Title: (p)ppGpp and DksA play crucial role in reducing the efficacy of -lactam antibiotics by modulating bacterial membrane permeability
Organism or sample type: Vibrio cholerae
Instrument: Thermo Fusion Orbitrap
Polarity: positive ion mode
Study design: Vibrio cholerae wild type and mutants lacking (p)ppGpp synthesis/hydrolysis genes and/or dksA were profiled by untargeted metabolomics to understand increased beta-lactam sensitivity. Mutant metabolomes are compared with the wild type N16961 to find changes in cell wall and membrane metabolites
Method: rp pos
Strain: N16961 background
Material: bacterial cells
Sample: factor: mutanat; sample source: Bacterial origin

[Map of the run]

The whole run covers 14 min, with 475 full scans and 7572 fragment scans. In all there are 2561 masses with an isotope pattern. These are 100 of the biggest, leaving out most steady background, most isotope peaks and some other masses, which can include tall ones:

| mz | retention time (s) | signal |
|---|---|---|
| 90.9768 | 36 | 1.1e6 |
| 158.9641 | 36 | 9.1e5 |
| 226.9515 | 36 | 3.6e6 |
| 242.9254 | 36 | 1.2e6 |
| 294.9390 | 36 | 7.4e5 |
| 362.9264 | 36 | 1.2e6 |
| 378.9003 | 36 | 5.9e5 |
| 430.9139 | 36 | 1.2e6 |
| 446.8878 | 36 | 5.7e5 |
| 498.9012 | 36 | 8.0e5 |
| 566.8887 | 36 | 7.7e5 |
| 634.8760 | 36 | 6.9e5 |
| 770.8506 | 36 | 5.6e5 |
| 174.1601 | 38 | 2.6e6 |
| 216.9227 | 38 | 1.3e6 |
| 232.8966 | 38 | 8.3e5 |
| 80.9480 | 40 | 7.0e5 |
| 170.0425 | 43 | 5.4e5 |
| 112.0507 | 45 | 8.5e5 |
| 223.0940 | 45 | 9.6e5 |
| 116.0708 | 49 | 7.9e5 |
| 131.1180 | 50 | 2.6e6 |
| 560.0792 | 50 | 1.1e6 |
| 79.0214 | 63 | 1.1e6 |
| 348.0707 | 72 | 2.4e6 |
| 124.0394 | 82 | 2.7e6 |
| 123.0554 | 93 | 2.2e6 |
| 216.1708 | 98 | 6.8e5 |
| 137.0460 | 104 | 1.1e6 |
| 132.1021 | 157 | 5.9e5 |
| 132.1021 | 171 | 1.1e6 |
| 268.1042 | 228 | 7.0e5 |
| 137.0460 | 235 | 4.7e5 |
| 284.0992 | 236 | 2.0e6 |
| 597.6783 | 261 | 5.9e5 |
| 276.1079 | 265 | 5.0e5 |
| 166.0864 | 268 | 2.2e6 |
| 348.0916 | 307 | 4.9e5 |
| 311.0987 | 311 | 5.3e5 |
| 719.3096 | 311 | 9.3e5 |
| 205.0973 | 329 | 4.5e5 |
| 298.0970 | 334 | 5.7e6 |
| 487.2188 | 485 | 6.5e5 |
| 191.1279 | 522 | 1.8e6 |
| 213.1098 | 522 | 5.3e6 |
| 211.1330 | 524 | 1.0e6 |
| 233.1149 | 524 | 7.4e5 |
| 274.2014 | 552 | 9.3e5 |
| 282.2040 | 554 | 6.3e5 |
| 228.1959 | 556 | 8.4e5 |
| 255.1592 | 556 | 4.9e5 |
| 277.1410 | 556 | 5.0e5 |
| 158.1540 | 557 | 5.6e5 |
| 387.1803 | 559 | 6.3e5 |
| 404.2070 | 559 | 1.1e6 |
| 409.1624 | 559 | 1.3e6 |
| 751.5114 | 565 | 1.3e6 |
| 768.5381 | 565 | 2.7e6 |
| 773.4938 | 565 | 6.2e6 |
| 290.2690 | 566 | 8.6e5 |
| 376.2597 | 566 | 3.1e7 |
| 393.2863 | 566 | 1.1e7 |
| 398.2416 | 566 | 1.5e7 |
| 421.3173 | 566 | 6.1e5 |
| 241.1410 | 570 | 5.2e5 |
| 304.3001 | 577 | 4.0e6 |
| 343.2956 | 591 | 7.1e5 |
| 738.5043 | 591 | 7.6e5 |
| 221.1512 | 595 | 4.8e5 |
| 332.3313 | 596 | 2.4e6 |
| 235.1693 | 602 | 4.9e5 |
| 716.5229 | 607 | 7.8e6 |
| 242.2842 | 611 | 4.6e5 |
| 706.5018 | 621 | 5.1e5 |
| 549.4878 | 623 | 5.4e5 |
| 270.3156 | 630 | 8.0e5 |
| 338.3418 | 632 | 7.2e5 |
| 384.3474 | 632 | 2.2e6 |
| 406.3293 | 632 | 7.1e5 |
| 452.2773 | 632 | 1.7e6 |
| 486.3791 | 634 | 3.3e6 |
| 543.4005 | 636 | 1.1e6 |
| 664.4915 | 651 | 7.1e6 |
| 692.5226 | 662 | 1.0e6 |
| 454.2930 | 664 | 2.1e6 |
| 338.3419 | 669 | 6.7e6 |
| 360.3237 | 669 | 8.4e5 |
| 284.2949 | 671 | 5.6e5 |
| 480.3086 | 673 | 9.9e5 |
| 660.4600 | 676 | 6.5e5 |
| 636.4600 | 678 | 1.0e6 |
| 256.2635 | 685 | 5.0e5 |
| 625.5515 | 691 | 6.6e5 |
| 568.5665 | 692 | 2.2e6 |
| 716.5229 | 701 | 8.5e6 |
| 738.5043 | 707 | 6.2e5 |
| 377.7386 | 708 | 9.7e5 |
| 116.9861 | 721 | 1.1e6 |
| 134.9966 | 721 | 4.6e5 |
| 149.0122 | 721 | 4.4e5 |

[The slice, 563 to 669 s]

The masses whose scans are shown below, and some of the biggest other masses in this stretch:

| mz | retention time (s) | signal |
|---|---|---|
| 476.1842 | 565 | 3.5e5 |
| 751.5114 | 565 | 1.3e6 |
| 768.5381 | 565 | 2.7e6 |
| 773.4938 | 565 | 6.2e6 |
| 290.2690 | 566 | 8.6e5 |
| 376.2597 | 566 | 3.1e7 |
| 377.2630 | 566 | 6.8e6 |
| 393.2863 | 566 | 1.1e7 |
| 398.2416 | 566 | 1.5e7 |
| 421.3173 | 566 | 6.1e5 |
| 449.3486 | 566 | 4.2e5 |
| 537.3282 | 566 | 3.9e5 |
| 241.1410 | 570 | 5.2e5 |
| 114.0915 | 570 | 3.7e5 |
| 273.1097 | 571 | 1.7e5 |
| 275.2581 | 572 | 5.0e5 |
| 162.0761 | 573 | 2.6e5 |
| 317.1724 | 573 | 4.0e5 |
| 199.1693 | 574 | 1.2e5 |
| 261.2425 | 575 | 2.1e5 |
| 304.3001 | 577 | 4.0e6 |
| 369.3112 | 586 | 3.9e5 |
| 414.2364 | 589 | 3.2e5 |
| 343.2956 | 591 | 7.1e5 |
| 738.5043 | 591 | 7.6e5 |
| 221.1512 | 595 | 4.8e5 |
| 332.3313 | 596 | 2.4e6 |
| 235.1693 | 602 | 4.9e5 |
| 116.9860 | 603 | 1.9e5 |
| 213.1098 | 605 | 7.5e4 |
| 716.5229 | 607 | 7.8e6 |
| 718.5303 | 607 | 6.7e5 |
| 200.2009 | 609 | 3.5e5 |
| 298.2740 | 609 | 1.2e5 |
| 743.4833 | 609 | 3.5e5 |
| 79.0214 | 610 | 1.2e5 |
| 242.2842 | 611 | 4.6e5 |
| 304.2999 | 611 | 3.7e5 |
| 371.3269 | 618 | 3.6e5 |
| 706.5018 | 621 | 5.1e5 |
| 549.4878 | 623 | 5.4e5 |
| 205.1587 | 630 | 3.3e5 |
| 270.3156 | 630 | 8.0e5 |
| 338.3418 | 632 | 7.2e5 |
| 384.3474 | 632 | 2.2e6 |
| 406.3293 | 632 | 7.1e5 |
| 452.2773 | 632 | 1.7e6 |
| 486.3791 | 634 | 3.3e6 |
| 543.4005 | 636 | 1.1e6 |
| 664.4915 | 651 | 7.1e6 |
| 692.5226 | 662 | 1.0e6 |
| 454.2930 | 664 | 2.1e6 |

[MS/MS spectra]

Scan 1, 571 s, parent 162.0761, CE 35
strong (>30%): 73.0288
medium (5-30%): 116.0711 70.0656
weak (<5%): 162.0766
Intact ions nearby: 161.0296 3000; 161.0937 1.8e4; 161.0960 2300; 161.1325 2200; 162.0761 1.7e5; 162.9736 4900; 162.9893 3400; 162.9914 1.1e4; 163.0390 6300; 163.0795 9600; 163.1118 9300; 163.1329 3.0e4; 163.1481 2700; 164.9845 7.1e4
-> Ion formula C6H12NO4+; adduct and structure open.
Assigned peaks: 70.0656 = C4H8N+ (loss of C2H4O4); 73.0288 = C3H5O2+ (loss of C3H7NO2); 116.0711 = C5H10NO2+ (loss of CH2O2); 162.0766 = C6H12NO4+ (precursor)

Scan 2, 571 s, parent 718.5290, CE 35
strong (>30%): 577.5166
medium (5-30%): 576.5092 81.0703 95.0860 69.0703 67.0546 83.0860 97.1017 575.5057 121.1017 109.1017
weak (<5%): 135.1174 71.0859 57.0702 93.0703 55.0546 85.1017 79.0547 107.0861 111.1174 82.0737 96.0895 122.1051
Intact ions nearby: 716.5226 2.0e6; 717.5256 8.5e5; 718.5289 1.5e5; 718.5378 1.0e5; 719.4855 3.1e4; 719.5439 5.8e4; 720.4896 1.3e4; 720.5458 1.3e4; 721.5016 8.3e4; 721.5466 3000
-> Fragments with one fitting formula: 121.1017 C9H13+, 109.1017 C8H13+, 97.1017 C7H13+, 95.0860 C7H11+, 83.0860 C6H11+, 81.0703 C6H9+, 69.0703 C5H9+, 67.0546 C5H7+.

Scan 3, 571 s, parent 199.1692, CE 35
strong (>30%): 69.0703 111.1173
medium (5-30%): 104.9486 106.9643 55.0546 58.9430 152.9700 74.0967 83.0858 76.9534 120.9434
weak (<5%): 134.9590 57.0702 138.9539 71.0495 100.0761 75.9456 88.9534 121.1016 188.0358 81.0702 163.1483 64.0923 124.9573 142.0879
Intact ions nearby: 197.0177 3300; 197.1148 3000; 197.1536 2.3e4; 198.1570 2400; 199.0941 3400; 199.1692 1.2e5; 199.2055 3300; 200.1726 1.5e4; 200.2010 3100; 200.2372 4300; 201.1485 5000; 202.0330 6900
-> Ion formula C12H23O2+; adduct and structure open.
Assigned peaks: 55.0546 = C4H7+ (loss of C8H16O2); 57.0702 = C4H9+ (loss of C8H14O2); 69.0703 = C5H9+ (loss of C7H14O2); 71.0495 = C4H7O+ (loss of C8H16O); 83.0858 = C6H11+ (loss of C6H12O2); 111.1173 = C8H15+ (loss of C4H8O2)

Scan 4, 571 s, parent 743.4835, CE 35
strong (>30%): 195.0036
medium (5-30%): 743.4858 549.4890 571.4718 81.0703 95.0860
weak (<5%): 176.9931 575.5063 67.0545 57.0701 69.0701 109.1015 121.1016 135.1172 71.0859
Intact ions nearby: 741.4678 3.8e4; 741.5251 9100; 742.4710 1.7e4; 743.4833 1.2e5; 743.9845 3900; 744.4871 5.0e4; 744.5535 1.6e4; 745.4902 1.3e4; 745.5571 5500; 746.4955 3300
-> C38H73NaO10P+; most likely C38H73O10P as [M+Na]+. No structure assigned. Class: Glycerophospholipids.
Assigned peaks: 81.0703 = C6H9+; 95.0860 = C7H11+; 176.9931 = C3H7NaO5P+; 195.0036 = C3H9NaO6P+; 571.4718 = C35H64NaO4+ (loss of C3H9O6P); 743.4858 = C38H73NaO10P+ (precursor)

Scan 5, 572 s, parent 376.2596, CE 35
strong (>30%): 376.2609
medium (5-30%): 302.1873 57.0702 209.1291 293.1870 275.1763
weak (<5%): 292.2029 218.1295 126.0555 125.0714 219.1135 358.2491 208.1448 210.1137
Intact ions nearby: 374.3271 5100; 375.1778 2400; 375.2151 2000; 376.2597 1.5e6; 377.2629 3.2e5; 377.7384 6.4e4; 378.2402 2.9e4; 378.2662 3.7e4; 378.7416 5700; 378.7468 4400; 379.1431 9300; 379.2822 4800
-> Ion formula C21H34N3O3+; adduct and structure open. Class: Benzene and substituted derivatives.
Assigned peaks: 57.0702 = C4H9+; 125.0714 = C6H9N2O+; 126.0555 = C6H8NO2+; 208.1448 = C11H18N3O+ (loss of C10H16O2); 209.1291 = C11H17N2O2+ (loss of C10H17NO); 210.1137 = C11H16NO3+ (loss of C10H18N2); 218.1295 = C12H16N3O+ (loss of C9H18O2); 219.1135 = C12H15N2O2+ (loss of C9H19NO); 275.1763 = C16H23N2O2+ (loss of C5H11NO); 292.2029 = C16H26N3O2+ (loss of C5H8O); 293.1870 = C16H25N2O3+ (loss of C5H9N); 302.1873 = C17H24N3O2+ (loss of C4H10O); 376.2609 = C21H34N3O3+ (precursor)

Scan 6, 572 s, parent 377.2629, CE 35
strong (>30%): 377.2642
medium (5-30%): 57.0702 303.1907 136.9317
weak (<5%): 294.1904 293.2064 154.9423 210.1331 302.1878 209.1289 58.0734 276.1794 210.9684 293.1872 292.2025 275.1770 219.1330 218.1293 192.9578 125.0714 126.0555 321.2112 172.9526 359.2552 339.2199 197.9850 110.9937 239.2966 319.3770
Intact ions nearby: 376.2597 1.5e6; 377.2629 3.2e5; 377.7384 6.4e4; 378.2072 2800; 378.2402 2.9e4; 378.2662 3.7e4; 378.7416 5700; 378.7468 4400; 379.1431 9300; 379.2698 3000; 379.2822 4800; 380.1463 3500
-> Ion formula C21H34N3O3+; adduct and structure open. What was isolated is the M+1 isotope of that ion.

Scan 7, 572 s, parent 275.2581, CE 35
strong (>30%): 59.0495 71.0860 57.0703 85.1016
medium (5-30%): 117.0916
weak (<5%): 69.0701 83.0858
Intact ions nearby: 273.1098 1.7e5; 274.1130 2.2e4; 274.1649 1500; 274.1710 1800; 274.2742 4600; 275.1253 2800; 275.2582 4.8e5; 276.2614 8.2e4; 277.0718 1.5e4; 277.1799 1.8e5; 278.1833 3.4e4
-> C16H35O3+; most likely C16H34O3 as [M+H]+. No structure assigned.
Possible structures for C16H34O3 [M+H]+ (probability): 1-(1-decoxypropan-2-yloxy)propan-2-ol, CCCCCCCCCCOCC(C)OCC(C)O, p=0.11; CC(C)CCCC(C)CCOCC(C)OCC(C)O (in silico), p=0.08; not listed, p=0.81
Assigned peaks: 57.0703 = C4H9+; 59.0495 = C3H7O+; 71.0860 = C5H11+; 85.1016 = C6H13+ (loss of C10H22O3); 117.0916 = C6H13O2+ (loss of C10H22O)

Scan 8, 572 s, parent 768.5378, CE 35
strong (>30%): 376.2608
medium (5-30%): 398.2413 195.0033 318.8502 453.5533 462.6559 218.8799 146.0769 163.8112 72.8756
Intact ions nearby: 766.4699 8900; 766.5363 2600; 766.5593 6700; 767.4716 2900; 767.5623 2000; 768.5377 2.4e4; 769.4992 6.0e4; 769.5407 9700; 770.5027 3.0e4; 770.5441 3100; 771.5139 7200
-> Appears at about the same time as scan 5, and the two masses fit one molecule, C21H33N3O3, as [M+H]+ there and [2M+NH4]+ here. Tentatively CC(C)(C)C(=O)Nc1cc(NC(=O)C(C)(C)C)cc(NC(=O)C(C)(C)C)c1 (C21H33N3O3, [2M+NH4]+). Class: Benzene and substituted derivatives. Another ion of the same compound would help confirm this.
Assigned peaks: 376.2608 = C21H34N3O3+; 398.2413 = C18H32N5O5+

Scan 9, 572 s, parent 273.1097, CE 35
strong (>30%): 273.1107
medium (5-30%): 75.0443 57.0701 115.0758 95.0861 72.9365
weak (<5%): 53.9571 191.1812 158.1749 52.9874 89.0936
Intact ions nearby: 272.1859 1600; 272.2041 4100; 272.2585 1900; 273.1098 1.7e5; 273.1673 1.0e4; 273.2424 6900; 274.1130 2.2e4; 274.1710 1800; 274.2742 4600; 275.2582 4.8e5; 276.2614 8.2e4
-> C14H18NaO4+; most likely C14H18O4 as [M+Na]+. No structure assigned. Another ion of the same compound would help confirm this.
Assigned peaks: 57.0701 = C4H9+; 75.0443 = C3H7O2+ (loss of C11H11NaO2); 95.0861 = C7H11+ (loss of C7H7NaO4); 115.0758 = C6H11O2+ (loss of C8H7NaO2); 273.1107 = C14H18NaO4+ (precursor)

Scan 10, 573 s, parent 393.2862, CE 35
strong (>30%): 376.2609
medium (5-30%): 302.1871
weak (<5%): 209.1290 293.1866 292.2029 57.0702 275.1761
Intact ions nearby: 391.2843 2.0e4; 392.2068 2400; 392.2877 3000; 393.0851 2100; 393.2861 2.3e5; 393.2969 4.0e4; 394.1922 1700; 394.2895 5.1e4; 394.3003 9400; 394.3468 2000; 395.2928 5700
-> Elutes with scan 5, and the two masses fit one molecule, C21H33N3O3, as [M+H]+ there and [M+NH4]+ here. Tentatively CC(C)(C)C(=O)Nc1cc(NC(=O)C(C)(C)C)cc(NC(=O)C(C)(C)C)c1 (C21H33N3O3, [M+NH4]+). Class: Benzene and substituted derivatives.
Possible structures for C21H33N3O3 [M+NH4]+ (probability): CC(C)(C)C(=O)Nc1cc(NC(=O)C(C)(C)C)cc(NC(=O)C(C)(C)C)c1, p=0.66; N-[3,5-bis(2-methylbutanoylamino)phenyl]-2-methylbutanamide, CCC(C)C(=O)Nc1cc(NC(=O)C(C)CC)cc(NC(=O)C(C)CC)c1, p=0.05; not listed, p=0.29
Assigned peaks: 209.1290 = C11H17N2O2+ (loss of C10H20N2O); 293.1866 = C16H25N2O3+ (loss of C5H12N2); 376.2609 = C21H34N3O3+ (loss of NH3)

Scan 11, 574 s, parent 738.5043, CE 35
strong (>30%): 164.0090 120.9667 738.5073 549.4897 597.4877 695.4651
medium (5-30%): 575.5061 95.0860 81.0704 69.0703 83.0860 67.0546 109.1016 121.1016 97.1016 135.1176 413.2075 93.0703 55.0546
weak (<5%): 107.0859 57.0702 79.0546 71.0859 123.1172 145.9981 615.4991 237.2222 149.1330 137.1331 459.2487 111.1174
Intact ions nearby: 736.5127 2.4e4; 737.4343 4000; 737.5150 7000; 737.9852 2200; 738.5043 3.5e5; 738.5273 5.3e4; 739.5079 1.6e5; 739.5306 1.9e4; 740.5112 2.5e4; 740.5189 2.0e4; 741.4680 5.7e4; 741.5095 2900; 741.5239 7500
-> C39H74NNaO8P+; most likely C39H74NO8P as [M+Na]+. No structure assigned. Class: Glycerophospholipids.
Assigned peaks: 55.0546 = C4H7+; 57.0702 = C4H9+; 67.0546 = C5H7+; 69.0703 = C5H9+; 79.0546 = C6H7+; 81.0704 = C6H9+; 83.0860 = C6H11+; 93.0703 = C7H9+; 95.0860 = C7H11+; 97.1016 = C7H13+; 107.0859 = C8H11+; 109.1016 = C8H13+; 121.1016 = C9H13+; 135.1176 = C10H15+; 164.0090 = C2H8NNaO4P+; 413.2075 = C19H35NaO6P+; 575.5061 = C37H67O4+ (loss of C2H7NNaO4P); 597.4877 = C37H66NaO4+ (loss of C2H8NO4P); 695.4651 = C37H69NaO8P+ (loss of C2H5N); 738.5073 = C39H74NNaO8P+ (precursor)

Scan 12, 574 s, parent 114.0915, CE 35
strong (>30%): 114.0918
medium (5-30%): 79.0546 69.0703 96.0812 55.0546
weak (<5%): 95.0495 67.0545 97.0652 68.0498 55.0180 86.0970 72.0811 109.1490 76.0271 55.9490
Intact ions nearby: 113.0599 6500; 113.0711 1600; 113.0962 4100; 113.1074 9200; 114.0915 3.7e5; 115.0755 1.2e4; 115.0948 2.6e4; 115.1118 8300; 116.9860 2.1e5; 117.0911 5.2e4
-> Ion formula C6H12NO+; adduct and structure open.
Assigned peaks: 55.0180 = C3H3O+ (loss of C3H9N); 55.0546 = C4H7+ (loss of C2H5NO); 67.0545 = C5H7+ (loss of CH5NO); 68.0498 = C4H6N+ (loss of C2H6O); 69.0703 = C5H9+ (loss of CH3NO); 72.0811 = C4H10N+ (loss of C2H2O); 79.0546 = C6H7+ (loss of H2O + NH3); 86.0970 = C5H12N+ (loss of CO); 96.0812 = C6H10N+ (loss of H2O); 97.0652 = C6H9O+ (loss of NH3); 114.0918 = C6H12NO+ (precursor)

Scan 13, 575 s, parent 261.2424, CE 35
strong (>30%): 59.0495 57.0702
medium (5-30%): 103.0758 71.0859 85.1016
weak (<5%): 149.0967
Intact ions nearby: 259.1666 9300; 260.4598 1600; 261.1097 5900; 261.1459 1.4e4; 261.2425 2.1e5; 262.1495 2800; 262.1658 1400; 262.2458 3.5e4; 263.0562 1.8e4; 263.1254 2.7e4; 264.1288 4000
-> C15H33O3+; most likely C15H32O3 as [M+H]+. No structure assigned. Class: Organooxygen compounds.
Possible structures for C15H32O3 [M+H]+ (probability): 1-[2-(2-methoxyethoxy)ethoxy]decane, CCCCCCCCCCOCCOCCOC, p=0.45; not listed, p=0.55
Assigned peaks: 57.0702 = C4H9+; 59.0495 = C3H7O+; 71.0859 = C5H11+ (loss of C10H22O3); 85.1016 = C6H13+ (loss of C9H20O3); 103.0758 = C5H11O2+ (loss of C10H22O)

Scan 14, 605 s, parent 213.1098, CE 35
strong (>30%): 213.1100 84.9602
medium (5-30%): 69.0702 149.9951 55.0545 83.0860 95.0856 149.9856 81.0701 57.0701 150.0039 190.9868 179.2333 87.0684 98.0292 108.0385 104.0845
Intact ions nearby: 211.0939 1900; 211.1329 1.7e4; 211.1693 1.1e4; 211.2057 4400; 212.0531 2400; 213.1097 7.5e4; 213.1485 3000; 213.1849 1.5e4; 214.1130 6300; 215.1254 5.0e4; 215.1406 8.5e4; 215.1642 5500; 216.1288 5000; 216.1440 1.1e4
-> Ion formula C9H18NaO4+; adduct and structure open. Another ion of the same compound would help confirm this.

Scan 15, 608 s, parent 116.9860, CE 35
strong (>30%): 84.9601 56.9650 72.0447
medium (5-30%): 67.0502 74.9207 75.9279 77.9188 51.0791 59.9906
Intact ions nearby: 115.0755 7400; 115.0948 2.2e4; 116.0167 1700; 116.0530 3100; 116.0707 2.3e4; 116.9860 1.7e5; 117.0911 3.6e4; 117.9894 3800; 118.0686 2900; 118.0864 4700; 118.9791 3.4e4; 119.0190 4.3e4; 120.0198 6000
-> Reads as inorganic or metal-containing ion. This scan alone may not settle the call.

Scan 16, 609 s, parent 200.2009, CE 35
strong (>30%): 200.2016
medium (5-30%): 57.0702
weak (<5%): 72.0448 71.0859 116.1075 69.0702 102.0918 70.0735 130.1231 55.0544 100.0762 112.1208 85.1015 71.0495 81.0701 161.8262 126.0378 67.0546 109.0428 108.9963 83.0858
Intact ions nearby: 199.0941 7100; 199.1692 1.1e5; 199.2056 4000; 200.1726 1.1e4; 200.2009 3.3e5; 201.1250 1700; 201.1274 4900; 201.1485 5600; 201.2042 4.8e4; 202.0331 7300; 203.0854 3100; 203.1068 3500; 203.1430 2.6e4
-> [M+H]+ of C12H25NO, probably N,N-Dimethyldecanamide, CCCCCCCCCC(=O)N(C)C. Class: Fatty Acyls.
Possible structures for C12H25NO [M+H]+ (probability): N,N-Dimethyldecanamide, CCCCCCCCCC(=O)N(C)C, p=0.76; not listed, p=0.24
Assigned peaks: 55.0544 = C4H7+ (loss of C8H19NO); 57.0702 = C4H9+ (loss of C8H17NO); 67.0546 = C5H7+; 69.0702 = C5H9+ (loss of C7H17NO); 71.0495 = C4H7O+ (loss of C8H19N); 71.0859 = C5H11+ (loss of C7H15NO); 72.0448 = C3H6NO+ (loss of C9H20); 81.0701 = C6H9+; 83.0858 = C6H11+ (loss of C6H15NO); 85.1015 = C6H13+ (loss of C6H13NO); 100.0762 = C5H10NO+ (loss of C7H16); 102.0918 = C5H12NO+ (loss of C7H14); 116.1075 = C6H14NO+ (loss of C6H12); 130.1231 = C7H16NO+ (loss of C5H10); 200.2016 = C12H26NO+ (precursor)

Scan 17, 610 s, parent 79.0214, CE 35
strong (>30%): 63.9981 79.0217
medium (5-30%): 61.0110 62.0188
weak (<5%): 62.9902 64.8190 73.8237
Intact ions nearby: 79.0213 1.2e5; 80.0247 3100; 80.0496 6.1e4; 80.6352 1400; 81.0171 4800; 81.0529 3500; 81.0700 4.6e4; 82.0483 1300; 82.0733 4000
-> Best structure, with high confidence: Dimethyl sulfoxide, C[S+](C)[O-] (C2H6OS, [M+H]+).
Possible structures for C2H6OS [M+H]+ (probability): Dimethyl sulfoxide, C[S+](C)[O-], p=0.90; not listed, p=0.10
Assigned peaks: 61.0110 = C2H5S+ (loss of H2O); 79.0217 = C2H7OS+ (precursor)

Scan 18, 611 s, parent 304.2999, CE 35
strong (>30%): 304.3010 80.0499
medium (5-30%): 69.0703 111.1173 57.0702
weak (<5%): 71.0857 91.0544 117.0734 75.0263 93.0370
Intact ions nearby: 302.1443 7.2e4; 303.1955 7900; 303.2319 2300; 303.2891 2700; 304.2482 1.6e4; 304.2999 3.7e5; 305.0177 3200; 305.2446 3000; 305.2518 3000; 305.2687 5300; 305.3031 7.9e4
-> [M]+ of C21H38N; probably Cetylpyridinium, CCCCCCCCCCCCCCCC[n+]1ccccc1 or a near isomer. Class: Pyridines and derivatives.
Assigned peaks: 57.0702 = C4H9+; 69.0703 = C5H9+; 71.0857 = C5H11+; 80.0499 = C5H6N+; 91.0544 = C7H7+; 111.1173 = C8H15+ (loss of C13H23N); 304.3010 = C21H38N+ (precursor)

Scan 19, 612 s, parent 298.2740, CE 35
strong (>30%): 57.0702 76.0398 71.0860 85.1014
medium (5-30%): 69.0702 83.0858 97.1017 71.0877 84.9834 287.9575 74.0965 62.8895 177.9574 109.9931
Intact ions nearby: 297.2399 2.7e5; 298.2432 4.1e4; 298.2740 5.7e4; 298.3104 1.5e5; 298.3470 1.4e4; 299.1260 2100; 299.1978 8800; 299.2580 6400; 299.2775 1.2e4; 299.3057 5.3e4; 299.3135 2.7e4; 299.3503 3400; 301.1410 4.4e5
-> C18H36NO2+; most likely C18H35NO2 as [M+H]+. No structure assigned. Class: Carboxylic acids and derivatives. The spectrum may be mixed.
Assigned peaks: 57.0702 = C4H9+; 69.0702 = C5H9+; 71.0860 = C5H11+; 74.0965 = C4H12N+; 76.0398 = C2H6NO2+; 83.0858 = C6H11+; 85.1014 = C6H13+; 97.1017 = C7H13+

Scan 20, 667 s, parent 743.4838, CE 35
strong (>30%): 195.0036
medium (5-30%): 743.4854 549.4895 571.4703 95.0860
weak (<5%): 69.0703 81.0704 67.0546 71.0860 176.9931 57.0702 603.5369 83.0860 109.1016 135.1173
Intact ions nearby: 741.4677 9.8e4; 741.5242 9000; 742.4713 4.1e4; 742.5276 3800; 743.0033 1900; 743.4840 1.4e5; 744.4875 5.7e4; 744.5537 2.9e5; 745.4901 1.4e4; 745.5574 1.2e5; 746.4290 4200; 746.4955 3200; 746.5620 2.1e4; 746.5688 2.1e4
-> C38H73NaO10P+; most likely C38H73O10P as [M+Na]+. No structure assigned. Class: Glycerophospholipids.
Assigned peaks: 69.0703 = C5H9+; 95.0860 = C7H11+; 195.0036 = C3H9NaO6P+; 743.4854 = C38H73NaO10P+ (precursor)

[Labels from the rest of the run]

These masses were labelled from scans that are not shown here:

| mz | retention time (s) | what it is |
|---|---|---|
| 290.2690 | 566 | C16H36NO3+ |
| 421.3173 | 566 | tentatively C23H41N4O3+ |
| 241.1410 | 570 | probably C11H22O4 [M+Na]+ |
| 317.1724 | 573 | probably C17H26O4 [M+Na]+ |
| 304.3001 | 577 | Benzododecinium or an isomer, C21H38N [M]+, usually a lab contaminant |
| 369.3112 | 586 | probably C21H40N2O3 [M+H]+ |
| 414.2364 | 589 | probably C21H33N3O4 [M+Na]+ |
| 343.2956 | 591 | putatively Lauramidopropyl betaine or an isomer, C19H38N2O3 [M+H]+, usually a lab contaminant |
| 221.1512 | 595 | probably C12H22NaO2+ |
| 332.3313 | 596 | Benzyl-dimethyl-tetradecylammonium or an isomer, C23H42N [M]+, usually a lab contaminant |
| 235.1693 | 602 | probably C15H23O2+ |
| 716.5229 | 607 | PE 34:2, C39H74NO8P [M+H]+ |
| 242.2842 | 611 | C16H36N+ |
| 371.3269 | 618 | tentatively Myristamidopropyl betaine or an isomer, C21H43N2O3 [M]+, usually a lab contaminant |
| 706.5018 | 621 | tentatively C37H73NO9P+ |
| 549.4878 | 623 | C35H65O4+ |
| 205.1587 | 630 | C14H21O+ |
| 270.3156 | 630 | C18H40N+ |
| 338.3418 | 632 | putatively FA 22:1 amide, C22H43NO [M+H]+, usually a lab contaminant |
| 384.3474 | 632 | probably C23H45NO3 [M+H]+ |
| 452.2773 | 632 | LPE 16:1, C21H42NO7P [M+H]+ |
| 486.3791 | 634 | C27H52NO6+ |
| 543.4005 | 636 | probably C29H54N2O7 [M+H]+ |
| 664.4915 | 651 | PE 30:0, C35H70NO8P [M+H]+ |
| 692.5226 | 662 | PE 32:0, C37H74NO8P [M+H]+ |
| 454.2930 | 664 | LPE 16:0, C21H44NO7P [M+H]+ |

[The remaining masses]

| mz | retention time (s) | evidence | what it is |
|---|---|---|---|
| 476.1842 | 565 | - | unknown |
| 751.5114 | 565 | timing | probably [2M+H]+ of the molecule that gives 393.2863 (C21H33N3O3), usually a lab contaminant |
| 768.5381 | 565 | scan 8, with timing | probably [2M+NH4]+ of the molecule that gives 393.2863 (C21H33N3O3), usually a lab contaminant |
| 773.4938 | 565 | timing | probably [2M+Na]+ of the molecule that gives 393.2863 (C21H33N3O3), usually a lab contaminant |
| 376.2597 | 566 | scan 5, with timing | probably [M+H]+ of the molecule that gives 393.2863 (C21H33N3O3), usually a lab contaminant |
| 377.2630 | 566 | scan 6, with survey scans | probably an isotope peak of 376.2597 |
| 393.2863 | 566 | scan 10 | tentatively CC(C)(C)C(=O)Nc1cc(NC(=O)C(C)(C)C)cc(NC(=O)C(C)(C)C)c1, C21H33N3O3 [M+NH4]+, usually a lab contaminant |
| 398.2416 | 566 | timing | probably [M+Na]+ of the molecule that gives 393.2863 (C21H33N3O3), usually a lab contaminant |
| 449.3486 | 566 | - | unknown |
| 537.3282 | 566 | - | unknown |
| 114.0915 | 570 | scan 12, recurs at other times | C6H12NO+ (perhaps background, or a peak's tail) |
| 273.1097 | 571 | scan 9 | probably C14H18O4 [M+Na]+ |
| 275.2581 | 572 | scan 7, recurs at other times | probably C16H34O3 [M+H]+ (perhaps background, or a peak's tail) |
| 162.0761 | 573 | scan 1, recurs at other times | C6H12NO4+ (perhaps background, or a peak's tail) |
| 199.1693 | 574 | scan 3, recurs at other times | C12H23O2+ (perhaps background, or a peak's tail) |
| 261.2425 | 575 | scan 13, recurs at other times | probably C15H32O3 [M+H]+ (perhaps background, or a peak's tail) |
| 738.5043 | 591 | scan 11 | probably C39H74NO8P [M+Na]+ |
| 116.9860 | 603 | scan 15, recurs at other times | probably an inorganic or metal-containing ion (perhaps background, or a peak's tail) |
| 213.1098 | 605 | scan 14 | probably C9H18NaO4+ |
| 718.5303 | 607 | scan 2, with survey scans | probably an isotope peak of 716.5229 |
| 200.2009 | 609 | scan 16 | likely N,N-Dimethyldecanamide, C12H25NO [M+H]+ |
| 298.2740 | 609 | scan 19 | probably C18H35NO2 [M+H]+ (the spectrum may be mixed) |
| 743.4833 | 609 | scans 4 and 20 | probably C38H73O10P [M+Na]+ |
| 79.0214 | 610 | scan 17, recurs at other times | Dimethyl sulfoxide, C2H6OS [M+H]+, usually a lab contaminant (perhaps background, or a peak's tail) |
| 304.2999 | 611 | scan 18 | likely Cetylpyridinium or an isomer, C21H38N [M]+, usually a lab contaminant |
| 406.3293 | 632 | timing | probably [M+Na]+ of the molecule that gives 384.3474 (C23H45NO3) |

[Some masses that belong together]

- At 566 s, 6 masses probably come from one molecule, tentatively CC(C)(C)C(=O)Nc1cc(NC(=O)C(C)(C)C)cc(NC(=O)C(C)(C)C)c1 (C21H33N3O3), usually a lab contaminant: 393.2863 [M+NH4]+, 376.2597 [M+H]+, 398.2416 [M+Na]+, 751.5114 [2M+H]+, 773.4938 [2M+Na]+ and 768.5381 [2M+NH4]+.
- At 632 s, 2 masses probably come from one molecule, C23H45NO3: 384.3474 [M+H]+ and 406.3293 [M+Na]+.